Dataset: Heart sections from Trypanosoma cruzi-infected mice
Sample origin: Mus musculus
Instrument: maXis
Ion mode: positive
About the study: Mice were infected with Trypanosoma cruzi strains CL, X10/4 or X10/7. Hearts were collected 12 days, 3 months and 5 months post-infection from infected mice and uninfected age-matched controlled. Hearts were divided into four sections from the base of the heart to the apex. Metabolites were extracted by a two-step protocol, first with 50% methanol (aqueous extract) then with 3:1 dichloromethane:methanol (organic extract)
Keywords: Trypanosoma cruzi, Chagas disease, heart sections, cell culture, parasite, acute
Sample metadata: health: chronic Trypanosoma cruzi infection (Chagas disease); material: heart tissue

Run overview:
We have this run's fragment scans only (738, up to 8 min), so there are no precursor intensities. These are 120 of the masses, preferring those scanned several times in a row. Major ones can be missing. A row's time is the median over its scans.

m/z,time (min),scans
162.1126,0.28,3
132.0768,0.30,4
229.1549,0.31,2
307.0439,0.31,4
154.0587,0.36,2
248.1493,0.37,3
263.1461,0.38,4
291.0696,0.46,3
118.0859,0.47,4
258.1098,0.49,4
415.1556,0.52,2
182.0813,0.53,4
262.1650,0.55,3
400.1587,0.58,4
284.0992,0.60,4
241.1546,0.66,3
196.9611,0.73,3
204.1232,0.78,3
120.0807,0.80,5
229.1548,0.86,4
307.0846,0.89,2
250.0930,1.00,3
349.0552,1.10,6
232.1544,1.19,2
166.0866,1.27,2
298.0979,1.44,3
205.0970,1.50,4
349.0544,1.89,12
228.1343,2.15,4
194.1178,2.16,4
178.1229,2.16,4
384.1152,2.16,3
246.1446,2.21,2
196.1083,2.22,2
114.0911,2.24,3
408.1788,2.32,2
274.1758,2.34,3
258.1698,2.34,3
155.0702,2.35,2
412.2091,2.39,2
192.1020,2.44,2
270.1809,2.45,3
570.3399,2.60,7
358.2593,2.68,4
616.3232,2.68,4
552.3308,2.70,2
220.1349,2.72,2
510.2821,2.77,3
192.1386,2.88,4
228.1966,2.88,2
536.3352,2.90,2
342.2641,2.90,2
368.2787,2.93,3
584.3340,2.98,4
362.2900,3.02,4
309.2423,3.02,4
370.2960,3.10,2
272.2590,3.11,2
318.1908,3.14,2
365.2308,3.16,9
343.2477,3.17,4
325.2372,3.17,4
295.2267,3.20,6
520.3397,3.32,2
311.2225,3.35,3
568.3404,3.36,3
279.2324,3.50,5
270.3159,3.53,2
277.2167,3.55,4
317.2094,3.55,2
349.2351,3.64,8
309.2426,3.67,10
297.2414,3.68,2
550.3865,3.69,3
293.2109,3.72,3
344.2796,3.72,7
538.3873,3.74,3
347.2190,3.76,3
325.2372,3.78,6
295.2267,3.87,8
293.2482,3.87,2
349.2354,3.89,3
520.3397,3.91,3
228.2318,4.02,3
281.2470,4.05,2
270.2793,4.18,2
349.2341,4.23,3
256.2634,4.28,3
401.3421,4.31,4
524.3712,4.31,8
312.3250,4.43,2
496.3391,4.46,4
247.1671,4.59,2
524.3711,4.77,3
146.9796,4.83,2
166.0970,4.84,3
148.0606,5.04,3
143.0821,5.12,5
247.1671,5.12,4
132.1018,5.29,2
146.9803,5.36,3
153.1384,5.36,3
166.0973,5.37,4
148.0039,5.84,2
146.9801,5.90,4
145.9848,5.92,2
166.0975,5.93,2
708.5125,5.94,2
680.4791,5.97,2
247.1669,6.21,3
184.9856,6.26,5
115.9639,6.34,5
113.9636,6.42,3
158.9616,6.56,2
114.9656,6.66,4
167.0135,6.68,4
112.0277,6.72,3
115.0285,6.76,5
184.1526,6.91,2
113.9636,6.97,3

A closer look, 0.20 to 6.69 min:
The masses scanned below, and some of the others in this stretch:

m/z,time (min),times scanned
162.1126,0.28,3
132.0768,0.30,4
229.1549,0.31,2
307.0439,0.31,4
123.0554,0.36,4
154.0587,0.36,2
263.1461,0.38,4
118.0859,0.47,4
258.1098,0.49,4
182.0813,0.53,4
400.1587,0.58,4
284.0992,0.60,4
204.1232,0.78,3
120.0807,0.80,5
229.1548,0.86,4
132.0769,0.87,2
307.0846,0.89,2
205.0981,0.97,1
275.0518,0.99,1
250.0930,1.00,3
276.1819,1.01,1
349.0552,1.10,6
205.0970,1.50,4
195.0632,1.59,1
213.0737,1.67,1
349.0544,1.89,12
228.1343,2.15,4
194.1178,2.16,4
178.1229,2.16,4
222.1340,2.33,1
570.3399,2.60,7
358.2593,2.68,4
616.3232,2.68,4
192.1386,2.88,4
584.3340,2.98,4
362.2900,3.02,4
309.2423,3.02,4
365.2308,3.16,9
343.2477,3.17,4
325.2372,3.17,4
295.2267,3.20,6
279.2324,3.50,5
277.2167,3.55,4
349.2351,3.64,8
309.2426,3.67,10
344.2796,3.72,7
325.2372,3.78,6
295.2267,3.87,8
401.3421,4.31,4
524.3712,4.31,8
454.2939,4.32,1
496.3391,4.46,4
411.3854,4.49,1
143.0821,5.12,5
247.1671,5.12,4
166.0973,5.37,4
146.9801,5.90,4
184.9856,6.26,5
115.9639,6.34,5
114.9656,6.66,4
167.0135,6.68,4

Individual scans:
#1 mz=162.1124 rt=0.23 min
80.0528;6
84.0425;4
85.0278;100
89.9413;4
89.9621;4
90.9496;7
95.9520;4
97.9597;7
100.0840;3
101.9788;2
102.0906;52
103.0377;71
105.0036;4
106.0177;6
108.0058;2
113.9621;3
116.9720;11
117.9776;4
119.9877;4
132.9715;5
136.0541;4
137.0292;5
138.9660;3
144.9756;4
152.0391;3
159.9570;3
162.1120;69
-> Ion formula C7H16NO3+; adduct and structure open. A better scan would help confirm this. Confidence 0.98.
Peak formulas, by exact mass:
m/z 162.1120 C7H16NO3+ precursor
m/z 102.0906 C5H12NO+
m/z 85.0278 C4H5O2+

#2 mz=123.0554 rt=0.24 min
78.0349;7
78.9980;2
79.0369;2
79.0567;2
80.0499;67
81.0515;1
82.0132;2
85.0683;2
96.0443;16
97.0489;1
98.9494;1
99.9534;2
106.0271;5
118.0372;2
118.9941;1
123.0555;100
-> Likely Nicotinamide, NC(=O)c1cccnc1 (C6H6N2O, [M+H]+). A better scan would help confirm this. Confidence 0.88.
Candidates for C6H6N2O [M+H]+, with the chance of each:
Nicotinamide, NC(=O)c1cccnc1: 88%
other: 12%
Peak formulas, by exact mass:
m/z 123.0555 C6H7N2O+ precursor
m/z 96.0443 C5H6NO+
m/z 80.0499 C5H6N+

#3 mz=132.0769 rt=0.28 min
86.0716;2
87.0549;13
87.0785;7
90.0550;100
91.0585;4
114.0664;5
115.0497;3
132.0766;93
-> Likely Creatine, CN(CC(=O)O)C(=N)N (C4H9N3O2, [M+H]+). Confidence 0.86.
Candidates for C4H9N3O2 [M+H]+, with the chance of each:
Creatine, CN(CC(=O)O)C(=N)N: 86%
other: 14%
Peak formulas, by exact mass:
m/z 132.0766 C4H10N3O2+ precursor
m/z 114.0664 C4H8N3O+
m/z 90.0550 C3H8NO2+
m/z 87.0549 C3H7N2O+

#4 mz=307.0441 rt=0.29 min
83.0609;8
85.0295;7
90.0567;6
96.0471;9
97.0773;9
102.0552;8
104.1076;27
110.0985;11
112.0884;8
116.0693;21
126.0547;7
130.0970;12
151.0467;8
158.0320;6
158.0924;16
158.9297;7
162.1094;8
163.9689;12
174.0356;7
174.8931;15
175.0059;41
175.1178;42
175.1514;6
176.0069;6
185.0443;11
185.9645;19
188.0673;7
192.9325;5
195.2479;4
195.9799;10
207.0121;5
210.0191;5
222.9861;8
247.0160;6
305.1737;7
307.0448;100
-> Fragments with one fitting formula: 104.1076 C5H14NO+, 102.0552 C4H8NO2+, 83.0609 C4H7N2+.

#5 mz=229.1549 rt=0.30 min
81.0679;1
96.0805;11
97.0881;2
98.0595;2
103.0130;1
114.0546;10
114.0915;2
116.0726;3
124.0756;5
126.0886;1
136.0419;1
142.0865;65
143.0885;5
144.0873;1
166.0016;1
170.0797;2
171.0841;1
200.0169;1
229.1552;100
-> Tentatively Tmap, CC(C(=O)N1CCCC1C(=O)[O-])[N+](C)(C)C (C11H21N2O3, [M]+). Confidence 0.69.
Candidates, with the chance of each:
Tmap, CC(C(=O)N1CCCC1C(=O)[O-])[N+](C)(C)C as [M]+: 69%
C[N+](C)(C)CCC(=O)N1CCCC1C(=O)O as [M]+ (in silico): 3%
other: 28%
Peak formulas, by exact mass:
m/z 229.1552 C11H21N2O3+ precursor
m/z 142.0865 C7H12NO2+
m/z 124.0756 C7H10NO+
m/z 114.0546 C5H8NO2+
m/z 96.0805 C6H10N+

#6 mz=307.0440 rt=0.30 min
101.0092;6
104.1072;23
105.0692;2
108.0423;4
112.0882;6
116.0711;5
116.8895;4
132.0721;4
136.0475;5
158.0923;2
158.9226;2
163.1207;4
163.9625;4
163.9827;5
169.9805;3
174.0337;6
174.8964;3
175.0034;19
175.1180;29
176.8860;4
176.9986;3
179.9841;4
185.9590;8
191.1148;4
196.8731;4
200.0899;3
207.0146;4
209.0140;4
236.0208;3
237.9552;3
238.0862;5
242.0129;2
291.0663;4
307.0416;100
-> Fragments with one fitting formula: 116.0711 C5H10NO2+, 105.0692 C8H9+, 104.1072 C5H14NO+.

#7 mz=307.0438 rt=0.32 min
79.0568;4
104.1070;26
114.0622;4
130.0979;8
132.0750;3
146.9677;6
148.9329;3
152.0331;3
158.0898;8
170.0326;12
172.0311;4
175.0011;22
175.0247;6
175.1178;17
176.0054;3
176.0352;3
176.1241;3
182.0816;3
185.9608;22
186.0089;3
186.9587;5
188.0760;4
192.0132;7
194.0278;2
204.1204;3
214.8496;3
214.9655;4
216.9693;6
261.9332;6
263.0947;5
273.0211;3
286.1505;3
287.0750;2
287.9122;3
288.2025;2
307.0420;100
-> Mass differences fit C5H8O4 to 175.0011. Fragments with one fitting formula: 104.1070 C5H14NO+.

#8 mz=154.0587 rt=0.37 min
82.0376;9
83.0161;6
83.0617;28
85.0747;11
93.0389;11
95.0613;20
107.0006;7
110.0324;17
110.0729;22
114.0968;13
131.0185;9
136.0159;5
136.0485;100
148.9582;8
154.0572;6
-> Appears at about the same time as scan 3, and together they fit one molecule, C4H9N3O2, as [M+H]+ there and [M+Na]+ here. That would make the ion C4H9N3NaO2+.
Candidates for C4H9N3O2 [M+Na]+, with the chance of each:
Creatine, CN(CC(=O)O)C(=N)N: 15%
2-carbamimidamidopropanoic acid, CC(NC(=N)N)C(=O)O: 3%
other: 82%
Peak formulas, by exact mass:
m/z 154.0572 C4H9N3NaO2+ precursor
m/z 136.0485 C4H7N3NaO+

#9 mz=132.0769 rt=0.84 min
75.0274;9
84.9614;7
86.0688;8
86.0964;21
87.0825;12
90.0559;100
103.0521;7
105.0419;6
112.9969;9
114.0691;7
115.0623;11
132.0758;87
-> Tentatively Creatine, CN(CC(=O)O)C(=N)N (C4H9N3O2, [M+H]+). Confidence 0.62. Class: Carboxylic acids and derivatives. A better scan would help confirm this.
Candidates for C4H9N3O2 [M+H]+, with the chance of each:
Creatine, CN(CC(=O)O)C(=N)N: 62%
2-carbamimidamidopropanoic acid, CC(NC(=N)N)C(=O)O: 4%
2-[[(E)-aminomethylideneamino]-methylamino]acetic acid, CN(CC(=O)O)N=CN: 3%
other: 31%
Peak formulas, by exact mass:
m/z 132.0758 C4H10N3O2+ precursor
m/z 90.0559 C3H8NO2+

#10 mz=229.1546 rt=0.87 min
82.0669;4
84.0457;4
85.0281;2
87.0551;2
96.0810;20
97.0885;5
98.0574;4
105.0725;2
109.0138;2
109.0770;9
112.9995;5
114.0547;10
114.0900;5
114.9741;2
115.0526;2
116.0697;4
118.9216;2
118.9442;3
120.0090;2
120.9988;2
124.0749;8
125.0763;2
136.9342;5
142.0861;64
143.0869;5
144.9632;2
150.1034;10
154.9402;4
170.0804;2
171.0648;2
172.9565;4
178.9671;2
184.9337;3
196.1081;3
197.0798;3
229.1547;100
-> Tentatively Tmap, CC(C(=O)N1CCCC1C(=O)[O-])[N+](C)(C)C (C11H21N2O3, [M]+). Confidence 0.63.
Candidates, with the chance of each:
Tmap, CC(C(=O)N1CCCC1C(=O)[O-])[N+](C)(C)C as [M]+: 63%
C[N+](C)(C)CCC(=O)N1CCCC1C(=O)O as [M]+ (in silico): 3%
other: 34%
Peak formulas, by exact mass:
m/z 229.1547 C11H21N2O3+ precursor
m/z 150.1034 C10H14O+•
m/z 142.0861 C7H12NO2+
m/z 124.0749 C7H10NO+
m/z 116.0697 C5H10NO2+
m/z 114.0547 C5H8NO2+
m/z 96.0810 C6H10N+

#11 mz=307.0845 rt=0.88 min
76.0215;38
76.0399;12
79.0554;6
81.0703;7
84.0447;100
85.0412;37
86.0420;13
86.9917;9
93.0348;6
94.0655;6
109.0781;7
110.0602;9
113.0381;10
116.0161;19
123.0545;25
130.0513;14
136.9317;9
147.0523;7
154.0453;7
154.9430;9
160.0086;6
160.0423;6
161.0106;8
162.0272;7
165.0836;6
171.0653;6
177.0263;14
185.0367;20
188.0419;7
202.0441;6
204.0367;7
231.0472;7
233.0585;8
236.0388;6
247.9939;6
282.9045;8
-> Fragments with one fitting formula: 113.0381 C9H5+, 110.0602 C6H8NO+, 94.0655 C6H8N+, 84.0447 C4H6NO+, 81.0703 C6H9+, 76.0399 C2H6NO2+.

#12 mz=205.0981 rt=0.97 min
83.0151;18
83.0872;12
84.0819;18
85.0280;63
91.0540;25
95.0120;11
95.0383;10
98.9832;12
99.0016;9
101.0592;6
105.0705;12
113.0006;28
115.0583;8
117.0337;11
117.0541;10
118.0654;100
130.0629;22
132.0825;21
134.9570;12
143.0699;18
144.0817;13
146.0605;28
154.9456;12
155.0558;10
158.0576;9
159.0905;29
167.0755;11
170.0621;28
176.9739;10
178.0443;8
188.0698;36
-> Ion C11H13N2O2+, likely [M+H]+ of C11H12N2O2; structure open. Confidence 0.75.
Candidates for C11H12N2O2 [M+H]+, with the chance of each:
Tryptophan, NC(Cc1c[nH]c2ccccc12)C(=O)O: 26%
other: 74%
Peak formulas, by exact mass:
m/z 188.0698 C11H10NO2+
m/z 146.0605 C9H8NO+
m/z 144.0817 C10H10N+
m/z 118.0654 C8H8N+
m/z 117.0337 C8H5O+
m/z 105.0705 C8H9+
m/z 101.0592 C5H9O2+
m/z 95.0120 C5H3O2+
m/z 91.0540 C7H7+
m/z 85.0280 C4H5O2+

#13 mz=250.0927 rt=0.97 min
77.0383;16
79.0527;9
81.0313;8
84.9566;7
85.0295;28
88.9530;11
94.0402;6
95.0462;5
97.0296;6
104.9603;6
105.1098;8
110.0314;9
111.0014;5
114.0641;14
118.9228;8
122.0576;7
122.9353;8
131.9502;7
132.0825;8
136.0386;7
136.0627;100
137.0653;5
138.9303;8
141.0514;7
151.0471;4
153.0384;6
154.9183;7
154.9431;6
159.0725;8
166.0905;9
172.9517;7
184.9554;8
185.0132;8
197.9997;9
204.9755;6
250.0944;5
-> Ion C10H12N5O3+, likely [M+H]+ of C10H11N5O3; structure open. A better scan would help confirm this. Confidence 0.81.
Peak formulas, by exact mass:
m/z 250.0944 C10H12N5O3+ precursor
m/z 136.0627 C7H8N2O+•
m/z 136.0386 C7H6NO2+
m/z 94.0402 C4H4N3+
m/z 77.0383 C6H5+

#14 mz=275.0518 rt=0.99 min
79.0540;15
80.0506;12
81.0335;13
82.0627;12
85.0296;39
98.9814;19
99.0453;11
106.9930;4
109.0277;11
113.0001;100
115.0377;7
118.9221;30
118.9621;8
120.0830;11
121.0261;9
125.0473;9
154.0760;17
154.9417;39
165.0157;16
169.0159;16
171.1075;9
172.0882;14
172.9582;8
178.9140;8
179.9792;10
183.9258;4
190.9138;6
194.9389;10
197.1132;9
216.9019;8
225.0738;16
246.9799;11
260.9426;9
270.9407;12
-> Best ion formula, uncertain: C7H16O9P+.

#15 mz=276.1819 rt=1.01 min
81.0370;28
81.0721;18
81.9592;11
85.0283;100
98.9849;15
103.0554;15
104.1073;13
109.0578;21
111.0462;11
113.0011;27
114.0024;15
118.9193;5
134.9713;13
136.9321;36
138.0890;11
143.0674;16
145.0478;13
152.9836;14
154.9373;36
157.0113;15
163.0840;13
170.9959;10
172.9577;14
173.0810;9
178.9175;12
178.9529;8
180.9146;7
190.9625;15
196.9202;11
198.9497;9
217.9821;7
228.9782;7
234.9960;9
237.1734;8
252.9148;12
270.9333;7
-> Best ion formula, uncertain: C13H26NO5+. A better scan would help confirm this. Much of the strong signal is not assigned to this ion.

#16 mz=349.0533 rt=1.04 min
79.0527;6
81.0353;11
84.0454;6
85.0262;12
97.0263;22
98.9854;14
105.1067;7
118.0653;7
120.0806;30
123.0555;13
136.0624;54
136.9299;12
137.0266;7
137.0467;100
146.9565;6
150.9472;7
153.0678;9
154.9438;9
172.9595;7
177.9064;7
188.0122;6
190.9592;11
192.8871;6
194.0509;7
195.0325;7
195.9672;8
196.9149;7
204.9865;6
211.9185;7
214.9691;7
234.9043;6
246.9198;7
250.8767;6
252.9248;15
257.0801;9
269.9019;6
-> Best ion formula, uncertain: C10H14N4O8P+. Confidence 0.84.
Candidates for C10H13N4O8P [M+H]+, with the chance of each:
Inosine-5'-monophosphate, O=c1nc[nH]c2c1ncn2C1OC(COP(=O)(O)O)C(O)C1O: 26%
inosine 3'-monophosphate, O=P(O)(O)OC1C(CO)OC(n2cnc3c(O)ncnc32)C1O: 14%
O=P(O)(O)OCC1OC(n2cnc3nc(O)ncc32)C(O)C1O: 5%
Inosine 2'-phosphate, O=c1nc[nH]c2c1ncn2C1OC(CO)C(O)C1OP(=O)(O)O: 4%
other: 51%
Peak formulas, by exact mass:
m/z 214.9691 C2H4N2O8P+
m/z 123.0555 C6H7N2O+
m/z 120.0806 C8H10N+
m/z 118.0653 C8H8N+
m/z 97.0263 C3H3N3O+•

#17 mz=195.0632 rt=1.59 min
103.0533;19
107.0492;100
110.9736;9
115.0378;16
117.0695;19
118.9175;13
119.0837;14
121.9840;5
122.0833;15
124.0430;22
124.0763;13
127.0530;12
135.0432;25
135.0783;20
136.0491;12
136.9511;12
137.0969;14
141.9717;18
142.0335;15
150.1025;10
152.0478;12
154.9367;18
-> Mass differences fit C2H4O2 to 135.0432. Fragments with one fitting formula: 117.0695 C9H9+, 103.0533 C8H7+.

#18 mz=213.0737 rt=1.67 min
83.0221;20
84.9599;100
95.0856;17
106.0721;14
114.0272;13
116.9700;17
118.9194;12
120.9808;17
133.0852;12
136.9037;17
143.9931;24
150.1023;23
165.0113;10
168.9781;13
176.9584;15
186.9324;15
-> Unknown.

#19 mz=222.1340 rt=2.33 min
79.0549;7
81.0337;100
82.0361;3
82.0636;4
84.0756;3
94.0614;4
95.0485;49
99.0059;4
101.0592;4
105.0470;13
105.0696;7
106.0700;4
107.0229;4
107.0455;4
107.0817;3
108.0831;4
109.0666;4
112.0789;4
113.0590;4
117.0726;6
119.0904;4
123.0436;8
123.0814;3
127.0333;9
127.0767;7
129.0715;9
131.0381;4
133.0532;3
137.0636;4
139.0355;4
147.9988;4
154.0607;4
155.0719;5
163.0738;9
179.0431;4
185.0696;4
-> Best ion formula, uncertain: C9H20NO5+. A better scan would help confirm this. Confidence 0.77.
Peak formulas, by exact mass:
m/z 123.0436 C7H7O2+
m/z 113.0590 C6H9O2+
m/z 105.0696 C8H9+
m/z 95.0485 C6H7O+
m/z 81.0337 C5H5O+
m/z 79.0549 C6H7+

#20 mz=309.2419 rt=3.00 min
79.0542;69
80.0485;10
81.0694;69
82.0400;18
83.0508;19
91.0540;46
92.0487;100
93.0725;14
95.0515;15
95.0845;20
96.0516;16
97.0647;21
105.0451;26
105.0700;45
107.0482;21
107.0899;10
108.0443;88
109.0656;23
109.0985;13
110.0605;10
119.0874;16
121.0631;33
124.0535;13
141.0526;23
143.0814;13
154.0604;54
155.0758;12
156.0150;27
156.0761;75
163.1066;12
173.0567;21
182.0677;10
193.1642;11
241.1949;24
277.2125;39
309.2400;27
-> Ion formula C19H33O3+; adduct and structure open. A better scan would help confirm this. Much of the strong signal is not assigned to this ion.

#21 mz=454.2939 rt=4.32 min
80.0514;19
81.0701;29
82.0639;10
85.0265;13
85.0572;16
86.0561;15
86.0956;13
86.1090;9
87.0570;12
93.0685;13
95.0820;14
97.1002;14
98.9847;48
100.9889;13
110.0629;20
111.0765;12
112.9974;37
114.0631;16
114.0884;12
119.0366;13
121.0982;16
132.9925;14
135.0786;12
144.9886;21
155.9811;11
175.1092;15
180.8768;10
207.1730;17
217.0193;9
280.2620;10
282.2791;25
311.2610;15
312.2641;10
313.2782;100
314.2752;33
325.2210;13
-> Best ion formula, uncertain: C21H45NO7P+.

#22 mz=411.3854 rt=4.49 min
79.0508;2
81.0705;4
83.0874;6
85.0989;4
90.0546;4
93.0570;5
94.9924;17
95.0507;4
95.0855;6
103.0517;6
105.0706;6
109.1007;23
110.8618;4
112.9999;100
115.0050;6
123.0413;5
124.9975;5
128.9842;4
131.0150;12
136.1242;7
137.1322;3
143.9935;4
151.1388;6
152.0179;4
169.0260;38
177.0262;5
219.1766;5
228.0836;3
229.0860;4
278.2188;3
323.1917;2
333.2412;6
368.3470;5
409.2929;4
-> Fragments with one fitting formula: 109.1007 C8H13+, 105.0706 C8H9+, 95.0855 C7H11+.

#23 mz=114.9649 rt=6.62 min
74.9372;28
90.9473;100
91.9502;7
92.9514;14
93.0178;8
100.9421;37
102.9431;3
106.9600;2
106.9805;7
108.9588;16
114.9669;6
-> Likely inorganic or metal-containing ion. Confidence 0.80.

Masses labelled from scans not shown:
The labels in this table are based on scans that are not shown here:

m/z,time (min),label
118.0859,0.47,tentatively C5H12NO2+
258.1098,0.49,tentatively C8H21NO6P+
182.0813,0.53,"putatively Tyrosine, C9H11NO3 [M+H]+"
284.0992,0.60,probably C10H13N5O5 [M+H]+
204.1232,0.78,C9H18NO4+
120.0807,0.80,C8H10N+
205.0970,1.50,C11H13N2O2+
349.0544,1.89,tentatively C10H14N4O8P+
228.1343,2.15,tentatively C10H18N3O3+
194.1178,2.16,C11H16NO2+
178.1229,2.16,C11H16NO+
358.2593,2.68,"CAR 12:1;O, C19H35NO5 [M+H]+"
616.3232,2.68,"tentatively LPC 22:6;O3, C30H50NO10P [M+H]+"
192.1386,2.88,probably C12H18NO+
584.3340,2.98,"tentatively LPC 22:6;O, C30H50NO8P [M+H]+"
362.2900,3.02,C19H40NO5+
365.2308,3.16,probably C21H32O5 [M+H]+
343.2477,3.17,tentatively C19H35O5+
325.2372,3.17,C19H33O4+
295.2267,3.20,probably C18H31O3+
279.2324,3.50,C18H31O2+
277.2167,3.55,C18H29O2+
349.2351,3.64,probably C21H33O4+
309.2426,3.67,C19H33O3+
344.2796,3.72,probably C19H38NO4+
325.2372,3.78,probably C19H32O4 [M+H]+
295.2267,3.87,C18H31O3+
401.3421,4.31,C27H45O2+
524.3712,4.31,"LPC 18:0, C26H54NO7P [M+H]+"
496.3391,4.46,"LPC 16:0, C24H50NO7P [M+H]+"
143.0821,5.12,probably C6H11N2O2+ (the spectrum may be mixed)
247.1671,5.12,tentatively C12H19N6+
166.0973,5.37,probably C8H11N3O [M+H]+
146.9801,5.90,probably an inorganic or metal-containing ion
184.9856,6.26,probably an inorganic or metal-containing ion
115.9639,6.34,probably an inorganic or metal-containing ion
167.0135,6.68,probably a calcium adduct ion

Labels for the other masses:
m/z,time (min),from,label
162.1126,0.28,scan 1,probably C7H16NO3+
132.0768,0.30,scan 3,"likely Creatine, C4H9N3O2 [M+H]+"
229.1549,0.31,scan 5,"tentatively Tmap, C11H21N2O3 [M]+"
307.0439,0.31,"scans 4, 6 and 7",unknown
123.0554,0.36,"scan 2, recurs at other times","likely Nicotinamide, C6H6N2O [M+H]+ (perhaps background, or a peak's tail)"
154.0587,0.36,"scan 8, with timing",probably [M+Na]+ of the molecule that gives 132.0768 (likely Creatine)
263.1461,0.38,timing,probably [2M+H]+ of the molecule that gives 132.0768 (likely Creatine)
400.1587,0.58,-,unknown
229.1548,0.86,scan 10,"tentatively Tmap, C11H21N2O3 [M]+"
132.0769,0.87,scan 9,"tentatively Creatine, C4H9N3O2 [M+H]+"
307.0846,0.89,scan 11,unknown
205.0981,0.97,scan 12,probably C11H12N2O2 [M+H]+
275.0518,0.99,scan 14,tentatively C7H16O9P+
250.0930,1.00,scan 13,probably C10H11N5O3 [M+H]+
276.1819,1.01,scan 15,tentatively C13H26NO5+ (the spectrum may be mixed)
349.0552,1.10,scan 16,tentatively C10H14N4O8P+
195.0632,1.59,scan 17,unknown
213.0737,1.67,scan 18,unknown
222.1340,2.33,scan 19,tentatively C9H20NO5+
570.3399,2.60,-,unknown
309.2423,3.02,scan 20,probably C19H33O3+ (the spectrum may be mixed)
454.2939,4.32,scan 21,tentatively C21H45NO7P+
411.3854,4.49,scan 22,unknown
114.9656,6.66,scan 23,probably an inorganic or metal-containing ion

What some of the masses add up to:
- At 0.30 min, 3 masses probably come from one molecule, likely Creatine (C4H9N3O2): 132.0768 [M+H]+, 154.0587 [M+Na]+ and 263.1461 [2M+H]+.